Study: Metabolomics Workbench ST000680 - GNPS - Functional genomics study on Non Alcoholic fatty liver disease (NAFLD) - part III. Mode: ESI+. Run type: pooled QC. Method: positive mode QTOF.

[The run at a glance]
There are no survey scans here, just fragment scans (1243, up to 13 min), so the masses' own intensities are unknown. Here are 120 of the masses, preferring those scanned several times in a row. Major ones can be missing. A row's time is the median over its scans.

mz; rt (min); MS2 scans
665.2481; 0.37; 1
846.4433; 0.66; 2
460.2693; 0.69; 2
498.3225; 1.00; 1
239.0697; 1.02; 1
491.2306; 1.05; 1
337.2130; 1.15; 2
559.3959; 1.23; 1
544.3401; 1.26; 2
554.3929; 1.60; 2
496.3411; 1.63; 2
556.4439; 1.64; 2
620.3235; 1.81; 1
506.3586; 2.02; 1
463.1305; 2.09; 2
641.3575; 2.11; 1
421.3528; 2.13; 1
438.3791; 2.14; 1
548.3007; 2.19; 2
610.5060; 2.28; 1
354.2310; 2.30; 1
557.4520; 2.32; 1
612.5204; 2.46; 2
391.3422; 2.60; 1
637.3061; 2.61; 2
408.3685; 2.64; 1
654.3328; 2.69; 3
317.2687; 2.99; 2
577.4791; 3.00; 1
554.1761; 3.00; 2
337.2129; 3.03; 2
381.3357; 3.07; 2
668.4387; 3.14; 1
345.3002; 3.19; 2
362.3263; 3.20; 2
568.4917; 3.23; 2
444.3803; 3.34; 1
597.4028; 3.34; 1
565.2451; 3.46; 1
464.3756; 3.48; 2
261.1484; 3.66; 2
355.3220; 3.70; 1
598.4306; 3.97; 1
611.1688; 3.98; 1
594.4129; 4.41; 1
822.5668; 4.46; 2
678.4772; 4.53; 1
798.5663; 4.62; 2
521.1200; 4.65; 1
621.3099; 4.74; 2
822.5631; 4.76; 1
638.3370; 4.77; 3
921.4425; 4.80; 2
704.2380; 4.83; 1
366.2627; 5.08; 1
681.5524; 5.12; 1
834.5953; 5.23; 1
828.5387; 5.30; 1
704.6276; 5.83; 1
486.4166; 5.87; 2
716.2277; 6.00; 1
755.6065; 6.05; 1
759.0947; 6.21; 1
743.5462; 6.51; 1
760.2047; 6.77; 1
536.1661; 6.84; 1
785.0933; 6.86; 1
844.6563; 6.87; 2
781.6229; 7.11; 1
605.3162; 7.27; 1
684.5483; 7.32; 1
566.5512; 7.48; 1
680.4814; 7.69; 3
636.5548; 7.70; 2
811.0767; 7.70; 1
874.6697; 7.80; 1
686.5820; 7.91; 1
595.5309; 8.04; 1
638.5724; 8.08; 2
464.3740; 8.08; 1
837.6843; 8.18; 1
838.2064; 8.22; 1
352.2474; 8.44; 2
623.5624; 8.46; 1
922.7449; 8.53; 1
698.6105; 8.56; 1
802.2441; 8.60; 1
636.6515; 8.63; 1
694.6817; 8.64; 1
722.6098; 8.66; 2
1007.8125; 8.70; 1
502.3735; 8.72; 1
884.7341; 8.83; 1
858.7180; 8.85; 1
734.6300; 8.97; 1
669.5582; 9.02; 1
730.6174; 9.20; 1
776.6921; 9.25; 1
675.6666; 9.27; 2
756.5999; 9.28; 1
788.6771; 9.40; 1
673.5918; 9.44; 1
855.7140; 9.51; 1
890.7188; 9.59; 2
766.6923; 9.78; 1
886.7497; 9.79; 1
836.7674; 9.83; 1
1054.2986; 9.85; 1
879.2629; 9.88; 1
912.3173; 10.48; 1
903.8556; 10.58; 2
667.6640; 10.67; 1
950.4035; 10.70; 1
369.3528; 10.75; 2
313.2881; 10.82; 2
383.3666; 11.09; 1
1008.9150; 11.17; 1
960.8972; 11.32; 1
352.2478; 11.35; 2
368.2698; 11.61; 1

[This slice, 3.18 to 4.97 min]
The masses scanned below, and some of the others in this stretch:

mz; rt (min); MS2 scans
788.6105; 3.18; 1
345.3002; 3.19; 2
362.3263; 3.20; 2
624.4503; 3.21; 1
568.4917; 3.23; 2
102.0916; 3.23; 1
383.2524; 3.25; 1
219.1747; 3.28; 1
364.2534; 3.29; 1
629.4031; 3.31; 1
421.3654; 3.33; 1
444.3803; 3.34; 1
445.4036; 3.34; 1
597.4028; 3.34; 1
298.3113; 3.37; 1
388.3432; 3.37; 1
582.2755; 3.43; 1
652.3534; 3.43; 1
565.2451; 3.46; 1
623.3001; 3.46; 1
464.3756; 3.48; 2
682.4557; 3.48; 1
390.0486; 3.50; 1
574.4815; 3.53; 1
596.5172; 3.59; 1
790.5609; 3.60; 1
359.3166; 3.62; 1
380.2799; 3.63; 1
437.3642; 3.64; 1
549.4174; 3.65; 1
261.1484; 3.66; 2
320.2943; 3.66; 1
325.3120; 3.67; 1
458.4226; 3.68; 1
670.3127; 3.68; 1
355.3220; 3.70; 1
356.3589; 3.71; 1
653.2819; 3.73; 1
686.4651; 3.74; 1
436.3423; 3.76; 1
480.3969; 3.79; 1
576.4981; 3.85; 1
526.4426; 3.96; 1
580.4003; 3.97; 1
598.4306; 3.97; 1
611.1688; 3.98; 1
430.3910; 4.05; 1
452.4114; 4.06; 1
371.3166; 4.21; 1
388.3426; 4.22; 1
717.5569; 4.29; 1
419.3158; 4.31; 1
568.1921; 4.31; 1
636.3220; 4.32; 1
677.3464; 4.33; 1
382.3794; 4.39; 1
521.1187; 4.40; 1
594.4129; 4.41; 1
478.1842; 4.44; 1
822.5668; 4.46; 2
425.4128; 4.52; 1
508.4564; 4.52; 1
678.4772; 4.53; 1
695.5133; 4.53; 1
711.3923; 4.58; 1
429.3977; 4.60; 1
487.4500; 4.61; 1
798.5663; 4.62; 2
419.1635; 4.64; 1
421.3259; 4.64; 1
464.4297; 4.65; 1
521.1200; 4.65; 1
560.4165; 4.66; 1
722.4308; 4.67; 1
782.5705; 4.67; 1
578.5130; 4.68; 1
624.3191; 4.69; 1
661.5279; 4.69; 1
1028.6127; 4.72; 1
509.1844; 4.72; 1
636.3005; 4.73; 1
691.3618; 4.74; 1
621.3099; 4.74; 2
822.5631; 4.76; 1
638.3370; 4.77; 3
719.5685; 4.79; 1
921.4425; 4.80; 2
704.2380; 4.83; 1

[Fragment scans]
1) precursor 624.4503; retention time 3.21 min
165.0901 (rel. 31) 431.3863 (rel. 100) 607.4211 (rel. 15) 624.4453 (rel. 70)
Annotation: C35H62NO8+; most likely C35H58O8 as [M+NH4]+. No structure assigned. Confidence 1.00. Class: Prenol lipids.
Possible structures for C35H58O8 [M+NH4]+ (probability):
Cc1c(C)c2c(c(C)c1OC1OC(C(=O)O)C(O)C(O)C1O)CCC(C)(CCCC(C)CCCC(C)CCCC(C)C)O2 (in silico), p=0.23
other, p=0.77
Fragment ions:
m/z 165.0901 C10H13O2+
m/z 431.3863 C29H51O2+
m/z 607.4211 C35H59O8+ (NH3 lost)
m/z 624.4453 C35H62NO8+ (precursor)

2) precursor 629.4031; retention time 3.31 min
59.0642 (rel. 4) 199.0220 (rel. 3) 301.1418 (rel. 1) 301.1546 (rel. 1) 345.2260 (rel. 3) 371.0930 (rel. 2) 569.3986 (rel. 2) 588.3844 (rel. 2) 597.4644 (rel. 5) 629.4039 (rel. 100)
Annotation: Tentative composition C35H58NaO8+. Another ion of the same compound would help confirm this.

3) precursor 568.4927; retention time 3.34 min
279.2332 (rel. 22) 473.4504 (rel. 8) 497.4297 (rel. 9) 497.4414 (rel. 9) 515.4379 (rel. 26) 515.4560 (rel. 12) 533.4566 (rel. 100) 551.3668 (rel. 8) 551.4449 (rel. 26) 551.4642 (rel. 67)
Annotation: Neutral losses: NH3 to 551.4642. Candidate ion formulas, none certain: C34H66NO5+, score 0.67. The first would be C34H62O5 as [M+NH4]+. Under C34H66NO5+: assigned ions: 551.4642 C34H63O5+, 533.4566 C34H61O4+, 279.2332 C18H31O2+.

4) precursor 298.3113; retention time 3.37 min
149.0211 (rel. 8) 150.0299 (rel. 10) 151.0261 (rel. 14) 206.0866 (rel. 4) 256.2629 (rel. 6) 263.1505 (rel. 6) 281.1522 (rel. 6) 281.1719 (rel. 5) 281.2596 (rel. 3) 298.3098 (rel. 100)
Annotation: Tentative composition C19H40NO+.

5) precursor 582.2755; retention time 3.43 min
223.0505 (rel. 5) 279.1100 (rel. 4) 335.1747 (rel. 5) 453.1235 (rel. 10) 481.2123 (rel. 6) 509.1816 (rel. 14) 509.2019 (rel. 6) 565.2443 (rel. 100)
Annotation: Tentative composition C29H46NO7P2+. Confidence 0.59.
Fragment ions:
m/z 453.1235 C21H27O7P2+
m/z 509.1816 C25H35O7P2+ (C4H11N lost)
m/z 565.2443 C29H43O7P2+ (NH3 lost)

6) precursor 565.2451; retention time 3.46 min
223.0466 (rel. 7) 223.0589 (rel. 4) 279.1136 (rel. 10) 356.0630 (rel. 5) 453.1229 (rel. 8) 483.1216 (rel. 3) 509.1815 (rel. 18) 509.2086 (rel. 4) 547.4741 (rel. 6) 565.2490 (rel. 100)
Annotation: Neutral losses: C4H8 to 509.1815.

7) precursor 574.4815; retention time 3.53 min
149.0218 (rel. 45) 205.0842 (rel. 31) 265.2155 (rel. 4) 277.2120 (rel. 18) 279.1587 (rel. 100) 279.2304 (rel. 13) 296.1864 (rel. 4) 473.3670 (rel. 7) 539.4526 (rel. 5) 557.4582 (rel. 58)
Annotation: Tentative composition C36H64NO4+. Confidence 0.65.
Fragment ions:
m/z 265.2155 C17H29O2+
m/z 279.1587 C16H23O4+
m/z 279.2304 C18H31O2+
m/z 296.1864 C16H26NO4+
m/z 557.4582 C36H61O4+ (NH3 lost)

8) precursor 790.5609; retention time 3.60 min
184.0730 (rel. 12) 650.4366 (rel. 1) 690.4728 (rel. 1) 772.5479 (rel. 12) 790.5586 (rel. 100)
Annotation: Tentative composition C42H81NO10P+. Confidence 0.90.
Fragment ions:
m/z 184.0730 C5H15NO4P+
m/z 650.4366 C33H65NO9P+
m/z 690.4728 C36H69NO9P+
m/z 772.5479 C42H79NO9P+ (H2O lost)
m/z 790.5586 C42H81NO10P+ (precursor)

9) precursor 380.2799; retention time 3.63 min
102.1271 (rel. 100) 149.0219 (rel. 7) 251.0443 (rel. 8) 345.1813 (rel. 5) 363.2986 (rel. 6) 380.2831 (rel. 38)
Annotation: Fragments with one fitting formula: 102.1271 C6H16N+. Candidate ion formulas, none certain: C22H38NO4+, score 0.30.

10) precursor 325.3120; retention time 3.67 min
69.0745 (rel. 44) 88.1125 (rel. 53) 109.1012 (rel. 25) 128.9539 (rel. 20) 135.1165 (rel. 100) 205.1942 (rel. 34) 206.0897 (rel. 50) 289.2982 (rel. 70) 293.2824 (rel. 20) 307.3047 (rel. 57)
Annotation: Fragments with one fitting formula: 109.1012 C8H13+, 88.1125 C5H14N+.

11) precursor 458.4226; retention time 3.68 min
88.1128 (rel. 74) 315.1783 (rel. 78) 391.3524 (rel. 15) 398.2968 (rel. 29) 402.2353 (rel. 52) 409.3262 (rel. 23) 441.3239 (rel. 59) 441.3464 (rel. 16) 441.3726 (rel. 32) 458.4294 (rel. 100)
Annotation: Fragments with one fitting formula: 88.1128 C5H14N+.

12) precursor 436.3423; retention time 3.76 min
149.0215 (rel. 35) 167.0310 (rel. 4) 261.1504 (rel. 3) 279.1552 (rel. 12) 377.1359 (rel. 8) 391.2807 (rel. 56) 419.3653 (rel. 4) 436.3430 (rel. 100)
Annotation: Tentative composition C26H46NO4+. This spectrum alone may not be enough to confirm it.

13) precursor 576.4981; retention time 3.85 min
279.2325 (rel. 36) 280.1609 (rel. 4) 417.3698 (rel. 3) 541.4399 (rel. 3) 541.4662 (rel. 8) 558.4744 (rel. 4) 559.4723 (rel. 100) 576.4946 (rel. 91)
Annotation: C36H66NO4+; most likely C36H62O4 as [M+NH4]+. No structure assigned. Confidence 0.95.
Fragment ions:
m/z 279.2325 C18H31O2+
m/z 559.4723 C36H63O4+ (NH3 lost)
m/z 576.4946 C36H66NO4+ (precursor)

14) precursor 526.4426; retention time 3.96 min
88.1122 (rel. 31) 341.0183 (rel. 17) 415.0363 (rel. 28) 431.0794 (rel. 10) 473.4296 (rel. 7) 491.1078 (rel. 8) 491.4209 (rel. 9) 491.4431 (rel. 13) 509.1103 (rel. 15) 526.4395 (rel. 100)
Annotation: Fragments with one fitting formula: 88.1122 C5H14N+.

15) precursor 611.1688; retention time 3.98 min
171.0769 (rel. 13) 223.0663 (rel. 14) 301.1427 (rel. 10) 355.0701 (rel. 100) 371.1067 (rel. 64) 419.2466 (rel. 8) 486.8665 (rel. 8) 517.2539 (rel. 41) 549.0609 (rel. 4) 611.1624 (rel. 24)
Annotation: Reads as siloxane background ion. A better scan would help confirm this. Confidence 0.93.

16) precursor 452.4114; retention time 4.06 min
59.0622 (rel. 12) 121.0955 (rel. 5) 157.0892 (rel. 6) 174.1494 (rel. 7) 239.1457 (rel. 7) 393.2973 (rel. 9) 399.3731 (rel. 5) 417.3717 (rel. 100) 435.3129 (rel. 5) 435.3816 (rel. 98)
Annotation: Neutral losses: NH3 to 435.3816, H2O + NH3 to 417.3717. Candidate ion formulas, none certain: C28H54NO3+, score 0.85. Under C28H54NO3+: assigned ions: 435.3816 C28H51O3+, 417.3717 C28H49O2+, 174.1494 C9H20NO2+.

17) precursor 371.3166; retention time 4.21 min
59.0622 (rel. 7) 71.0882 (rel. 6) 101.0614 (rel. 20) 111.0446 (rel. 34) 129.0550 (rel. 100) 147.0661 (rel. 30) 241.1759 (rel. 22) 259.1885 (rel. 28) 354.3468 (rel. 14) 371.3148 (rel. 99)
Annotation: Ion formula C22H43O4+; adduct and structure open. Another ion of the same compound would help confirm this. Confidence 0.92.
Fragment ions:
m/z 111.0446 C6H7O2+
m/z 129.0550 C6H9O3+
m/z 259.1885 C14H27O4+
m/z 371.3148 C22H43O4+ (precursor)

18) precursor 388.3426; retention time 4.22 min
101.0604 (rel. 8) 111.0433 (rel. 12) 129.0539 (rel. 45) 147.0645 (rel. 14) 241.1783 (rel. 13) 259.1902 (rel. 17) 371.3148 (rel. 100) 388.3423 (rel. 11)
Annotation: Ion formula C22H46NO4+; adduct and structure open. Confidence 1.00.
Fragment ions:
m/z 101.0604 C5H9O2+
m/z 111.0433 C6H7O2+
m/z 129.0539 C6H9O3+
m/z 147.0645 C6H11O4+
m/z 259.1902 C14H27O4+
m/z 371.3148 C22H43O4+ (NH3 lost)
m/z 388.3423 C22H46NO4+ (precursor)

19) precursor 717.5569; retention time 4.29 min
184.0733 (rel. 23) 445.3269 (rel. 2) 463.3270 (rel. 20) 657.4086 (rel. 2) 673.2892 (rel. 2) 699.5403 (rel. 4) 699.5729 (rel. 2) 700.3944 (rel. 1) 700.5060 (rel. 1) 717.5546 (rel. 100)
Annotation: Candidate ion formulas, none certain: C39H78N2O7P+, score 0.09.

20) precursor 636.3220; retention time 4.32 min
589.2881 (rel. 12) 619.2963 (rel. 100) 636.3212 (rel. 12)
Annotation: Formula only (level 4): C32H39F2N9O3, [M+H]+.
Fragment ions:
m/z 589.2881 C30H36FN9O3+•
m/z 619.2963 C32H37F2N8O3+ (NH3 lost)
m/z 636.3212 C32H40F2N9O3+ (precursor)

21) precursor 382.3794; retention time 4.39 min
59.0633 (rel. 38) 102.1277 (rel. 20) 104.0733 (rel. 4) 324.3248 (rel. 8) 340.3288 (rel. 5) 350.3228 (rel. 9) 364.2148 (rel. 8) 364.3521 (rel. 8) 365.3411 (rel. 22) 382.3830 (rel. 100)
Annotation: Fragments with one fitting formula: 102.1277 C6H16N+.

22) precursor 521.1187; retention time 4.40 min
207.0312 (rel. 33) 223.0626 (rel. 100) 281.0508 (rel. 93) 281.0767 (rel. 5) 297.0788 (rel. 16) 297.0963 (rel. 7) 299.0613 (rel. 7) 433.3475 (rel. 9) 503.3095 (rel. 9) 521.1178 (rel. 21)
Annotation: Reads as siloxane background ion. Confidence 0.95.

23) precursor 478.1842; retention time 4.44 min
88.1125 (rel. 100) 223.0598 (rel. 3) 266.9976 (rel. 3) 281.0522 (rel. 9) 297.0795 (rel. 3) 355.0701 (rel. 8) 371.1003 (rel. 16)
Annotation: Fragments with one fitting formula: 88.1125 C5H14N+. Candidate ion formulas, none certain: C27H28NO7+, score 0.09.

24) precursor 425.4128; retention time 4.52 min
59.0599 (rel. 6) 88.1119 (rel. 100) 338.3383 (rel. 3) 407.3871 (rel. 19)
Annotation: Fragments with one fitting formula: 88.1119 C5H14N+, 59.0599 C2H7N2+. Candidate ion formulas, none certain: C26H53N2O2+, score 0.17.

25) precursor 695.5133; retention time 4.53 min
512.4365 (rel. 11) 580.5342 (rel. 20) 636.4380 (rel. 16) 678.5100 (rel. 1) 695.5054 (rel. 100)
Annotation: Ion formula C37H73N2NaO6P+; adduct and structure open. Confidence 0.98. Class: Sphingolipids.
Fragment ions:
m/z 636.4380 C34H64NNaO6P+ (C3H9N lost)
m/z 695.5054 C37H73N2NaO6P+ (precursor)

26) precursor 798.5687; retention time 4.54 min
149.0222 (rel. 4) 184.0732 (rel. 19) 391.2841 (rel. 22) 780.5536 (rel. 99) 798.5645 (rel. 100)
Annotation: C44H81NO9P+; most likely C44H80NO9P as [M+H]+. No structure assigned. Confidence 0.91. Class: Glycerophospholipids.
Fragment ions:
m/z 184.0732 C5H15NO4P+
m/z 391.2841 C24H39O4+
m/z 780.5536 C44H79NO8P+ (H2O lost)
m/z 798.5645 C44H81NO9P+ (precursor)

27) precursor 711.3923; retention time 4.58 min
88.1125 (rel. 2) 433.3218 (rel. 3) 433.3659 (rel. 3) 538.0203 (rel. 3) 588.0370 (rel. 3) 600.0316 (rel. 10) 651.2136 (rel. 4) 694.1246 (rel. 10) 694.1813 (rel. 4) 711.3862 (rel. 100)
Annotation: Fragments with one fitting formula: 88.1125 C5H14N+.

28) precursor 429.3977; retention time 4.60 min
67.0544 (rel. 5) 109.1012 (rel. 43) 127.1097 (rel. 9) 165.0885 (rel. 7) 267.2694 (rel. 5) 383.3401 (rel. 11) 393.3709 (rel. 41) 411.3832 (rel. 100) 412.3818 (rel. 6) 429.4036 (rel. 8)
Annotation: C26H53O4+; most likely C26H52O4 as [M+H]+. No structure assigned. Confidence 0.99. Class: Fatty Acyls.
Fragment ions:
m/z 67.0544 C5H7+
m/z 109.1012 C8H13+
m/z 267.2694 C18H35O+
m/z 393.3709 C26H49O2+ (2 H2O lost)
m/z 411.3832 C26H51O3+ (H2O lost)

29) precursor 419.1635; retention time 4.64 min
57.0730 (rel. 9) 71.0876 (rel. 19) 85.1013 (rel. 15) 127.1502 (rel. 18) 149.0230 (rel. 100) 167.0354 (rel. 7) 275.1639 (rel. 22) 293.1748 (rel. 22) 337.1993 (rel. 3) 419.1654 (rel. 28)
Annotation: Fragments with one fitting formula: 85.1013 C6H13+. Candidate ion formulas, none certain: C21H27N2O5S+, score 0.17.

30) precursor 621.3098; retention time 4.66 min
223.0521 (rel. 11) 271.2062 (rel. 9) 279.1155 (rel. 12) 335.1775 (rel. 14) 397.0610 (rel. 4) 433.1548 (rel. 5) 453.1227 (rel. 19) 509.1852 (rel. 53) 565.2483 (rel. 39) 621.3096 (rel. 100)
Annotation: C33H51O7P2+; most likely C33H50O7P2 as [M+H]+. No structure assigned. Confidence 0.95.
Fragment ions:
m/z 223.0521 C11H12O3P+
m/z 271.2062 C19H27O+
m/z 397.0610 C17H19O7P2+
m/z 433.1548 C19H31O7P2+
m/z 453.1227 C21H27O7P2+
m/z 509.1852 C25H35O7P2+
m/z 565.2483 C29H43O7P2+ (C4H8 lost)
m/z 621.3096 C33H51O7P2+ (precursor)

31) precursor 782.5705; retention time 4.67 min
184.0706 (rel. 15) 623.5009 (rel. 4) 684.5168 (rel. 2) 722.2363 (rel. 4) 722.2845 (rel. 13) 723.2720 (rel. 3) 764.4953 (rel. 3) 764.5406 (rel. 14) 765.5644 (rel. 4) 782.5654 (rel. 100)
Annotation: Tentative composition C44H81NO8P+.

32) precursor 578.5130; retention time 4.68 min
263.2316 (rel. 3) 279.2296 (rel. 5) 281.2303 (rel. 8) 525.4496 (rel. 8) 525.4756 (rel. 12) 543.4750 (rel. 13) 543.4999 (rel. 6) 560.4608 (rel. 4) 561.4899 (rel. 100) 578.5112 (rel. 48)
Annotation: C36H68NO4+; most likely C36H64O4 as [M+NH4]+. No structure assigned. Confidence 0.83. Class: Fatty Acyls.
Fragment ions:
m/z 543.4750 C36H63O3+ (H2O + NH3 lost)
m/z 561.4899 C36H65O4+ (NH3 lost)
m/z 578.5112 C36H68NO4+ (precursor)

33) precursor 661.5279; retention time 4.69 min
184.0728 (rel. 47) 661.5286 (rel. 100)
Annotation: Fragments are those of a sphingomyelin. Mass fits SM 31:1;O2, C36H73N2O6P, as [M+H]+.
Fragment ions:
m/z 184.0728 C5H15NO4P+
m/z 661.5286 C36H74N2O6P+ (precursor)

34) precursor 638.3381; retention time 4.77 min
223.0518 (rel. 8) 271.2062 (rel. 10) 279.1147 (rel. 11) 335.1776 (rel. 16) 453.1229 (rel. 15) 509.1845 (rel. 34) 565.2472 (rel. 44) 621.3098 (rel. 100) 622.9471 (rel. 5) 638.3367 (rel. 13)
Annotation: Appears at about the same time as scan 30, and the two masses fit one molecule, C33H50O7P2, as [M+H]+ there and [M+NH4]+ here. So this ion is probably C33H54NO7P2+.
Possible structures for C33H50O7P2 [M+NH4]+ (probability):
CC(C)(C)c1ccc(OP2OCC3(CO2)COP(=O)(Oc2ccc(C(C)(C)C)cc2C(C)(C)C)OC3)c(C(C)(C)C)c1, p=0.39
other, p=0.61
Fragment ions:
m/z 223.0518 C11H12O3P+
m/z 271.2062 C19H27O+
m/z 453.1229 C21H27O7P2+
m/z 509.1845 C25H35O7P2+
m/z 565.2472 C29H43O7P2+ (C4H11N lost)
m/z 621.3098 C33H51O7P2+ (NH3 lost)
m/z 638.3367 C33H54NO7P2+ (precursor)

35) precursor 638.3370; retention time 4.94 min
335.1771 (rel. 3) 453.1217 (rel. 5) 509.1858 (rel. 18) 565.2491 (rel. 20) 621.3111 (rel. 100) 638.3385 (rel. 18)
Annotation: This mass peaks at the same time as that of scan 30, and together they fit one molecule, C33H50O7P2, as [M+H]+ there and [M+NH4]+ here. So this ion is probably C33H54NO7P2+.
Possible structures for C33H50O7P2 [M+NH4]+ (probability):
CC(C)(C)c1ccc(OP2OCC3(CO2)COP(=O)(Oc2ccc(C(C)(C)C)cc2C(C)(C)C)OC3)c(C(C)(C)C)c1, p=0.39
other, p=0.61
Fragment ions:
m/z 453.1217 C21H27O7P2+
m/z 509.1858 C25H35O7P2+
m/z 565.2491 C29H43O7P2+ (C4H11N lost)
m/z 621.3111 C33H51O7P2+ (NH3 lost)
m/z 638.3385 C33H54NO7P2+ (precursor)

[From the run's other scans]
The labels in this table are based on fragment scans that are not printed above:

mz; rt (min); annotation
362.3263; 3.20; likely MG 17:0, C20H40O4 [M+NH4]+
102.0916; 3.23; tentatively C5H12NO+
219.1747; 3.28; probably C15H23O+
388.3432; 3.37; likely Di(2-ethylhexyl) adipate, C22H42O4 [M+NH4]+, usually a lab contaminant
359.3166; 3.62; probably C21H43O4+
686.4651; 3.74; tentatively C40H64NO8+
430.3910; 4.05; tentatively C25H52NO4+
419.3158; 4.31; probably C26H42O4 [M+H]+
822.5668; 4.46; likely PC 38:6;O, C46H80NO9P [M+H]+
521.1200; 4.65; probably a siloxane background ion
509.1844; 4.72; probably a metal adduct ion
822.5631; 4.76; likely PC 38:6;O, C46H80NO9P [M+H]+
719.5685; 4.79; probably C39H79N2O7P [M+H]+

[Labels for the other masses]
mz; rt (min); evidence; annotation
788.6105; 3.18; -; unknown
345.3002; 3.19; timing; probably [M+H]+ of the molecule that gives 362.3263 (likely MG 17:0)
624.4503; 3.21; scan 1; probably C35H58O8 [M+NH4]+
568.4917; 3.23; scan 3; unknown
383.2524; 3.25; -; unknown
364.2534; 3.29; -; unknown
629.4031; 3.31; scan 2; tentatively C35H58NaO8+
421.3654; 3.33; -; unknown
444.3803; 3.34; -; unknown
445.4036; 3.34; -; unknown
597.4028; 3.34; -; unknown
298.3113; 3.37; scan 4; tentatively C19H40NO+
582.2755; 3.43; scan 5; tentatively C29H46NO7P2+
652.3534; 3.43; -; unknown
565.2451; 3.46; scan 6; unknown
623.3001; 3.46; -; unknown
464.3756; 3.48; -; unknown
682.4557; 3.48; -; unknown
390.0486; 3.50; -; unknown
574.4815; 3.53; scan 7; tentatively C36H64NO4+
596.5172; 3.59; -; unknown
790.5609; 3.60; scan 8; tentatively C42H81NO10P+
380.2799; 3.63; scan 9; unknown
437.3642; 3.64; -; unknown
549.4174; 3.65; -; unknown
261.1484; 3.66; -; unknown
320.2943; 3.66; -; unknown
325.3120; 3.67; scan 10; unknown
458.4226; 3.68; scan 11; unknown
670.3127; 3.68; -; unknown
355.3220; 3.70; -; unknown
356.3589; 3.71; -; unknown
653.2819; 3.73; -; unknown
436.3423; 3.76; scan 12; tentatively C26H46NO4+
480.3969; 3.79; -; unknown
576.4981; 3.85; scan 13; probably C36H62O4 [M+NH4]+
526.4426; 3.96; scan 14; unknown
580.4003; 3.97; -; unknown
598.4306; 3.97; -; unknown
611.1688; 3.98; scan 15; probably a siloxane background ion
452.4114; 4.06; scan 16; unknown
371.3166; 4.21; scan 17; probably C22H43O4+
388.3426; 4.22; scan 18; C22H46NO4+
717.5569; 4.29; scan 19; unknown
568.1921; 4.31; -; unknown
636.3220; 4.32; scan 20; probably C32H39F2N9O3 [M+H]+
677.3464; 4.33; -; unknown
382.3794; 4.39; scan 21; unknown
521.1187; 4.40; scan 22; probably a siloxane background ion
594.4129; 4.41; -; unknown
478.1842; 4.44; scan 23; unknown
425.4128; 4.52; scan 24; unknown
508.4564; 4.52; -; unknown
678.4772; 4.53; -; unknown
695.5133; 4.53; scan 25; C37H73N2NaO6P+
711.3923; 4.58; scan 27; unknown
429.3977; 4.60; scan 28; probably C26H52O4 [M+H]+
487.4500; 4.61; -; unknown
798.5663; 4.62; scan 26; probably C44H80NO9P [M+H]+
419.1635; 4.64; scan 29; unknown
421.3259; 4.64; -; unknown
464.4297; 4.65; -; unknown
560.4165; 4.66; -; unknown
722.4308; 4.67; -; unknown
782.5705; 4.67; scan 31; tentatively C44H81NO8P+
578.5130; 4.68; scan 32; probably C36H64O4 [M+NH4]+
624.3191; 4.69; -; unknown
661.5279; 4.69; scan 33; SM 31:1;O2, C36H73N2O6P [M+H]+
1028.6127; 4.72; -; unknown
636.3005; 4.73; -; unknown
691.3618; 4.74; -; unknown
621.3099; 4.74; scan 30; probably C33H50O7P2 [M+H]+
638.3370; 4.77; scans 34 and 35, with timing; probably [M+NH4]+ of the molecule that gives 621.3099 (C33H50O7P2)
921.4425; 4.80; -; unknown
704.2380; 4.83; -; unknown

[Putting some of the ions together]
- At 3.20 min, 2 masses probably come from one molecule, likely MG 17:0 (C20H40O4): 362.3263 [M+NH4]+ and 345.3002 [M+H]+.
- At 4.74 min, 2 masses probably come from one molecule, C33H50O7P2: 621.3099 [M+H]+ and 638.3370 [M+NH4]+.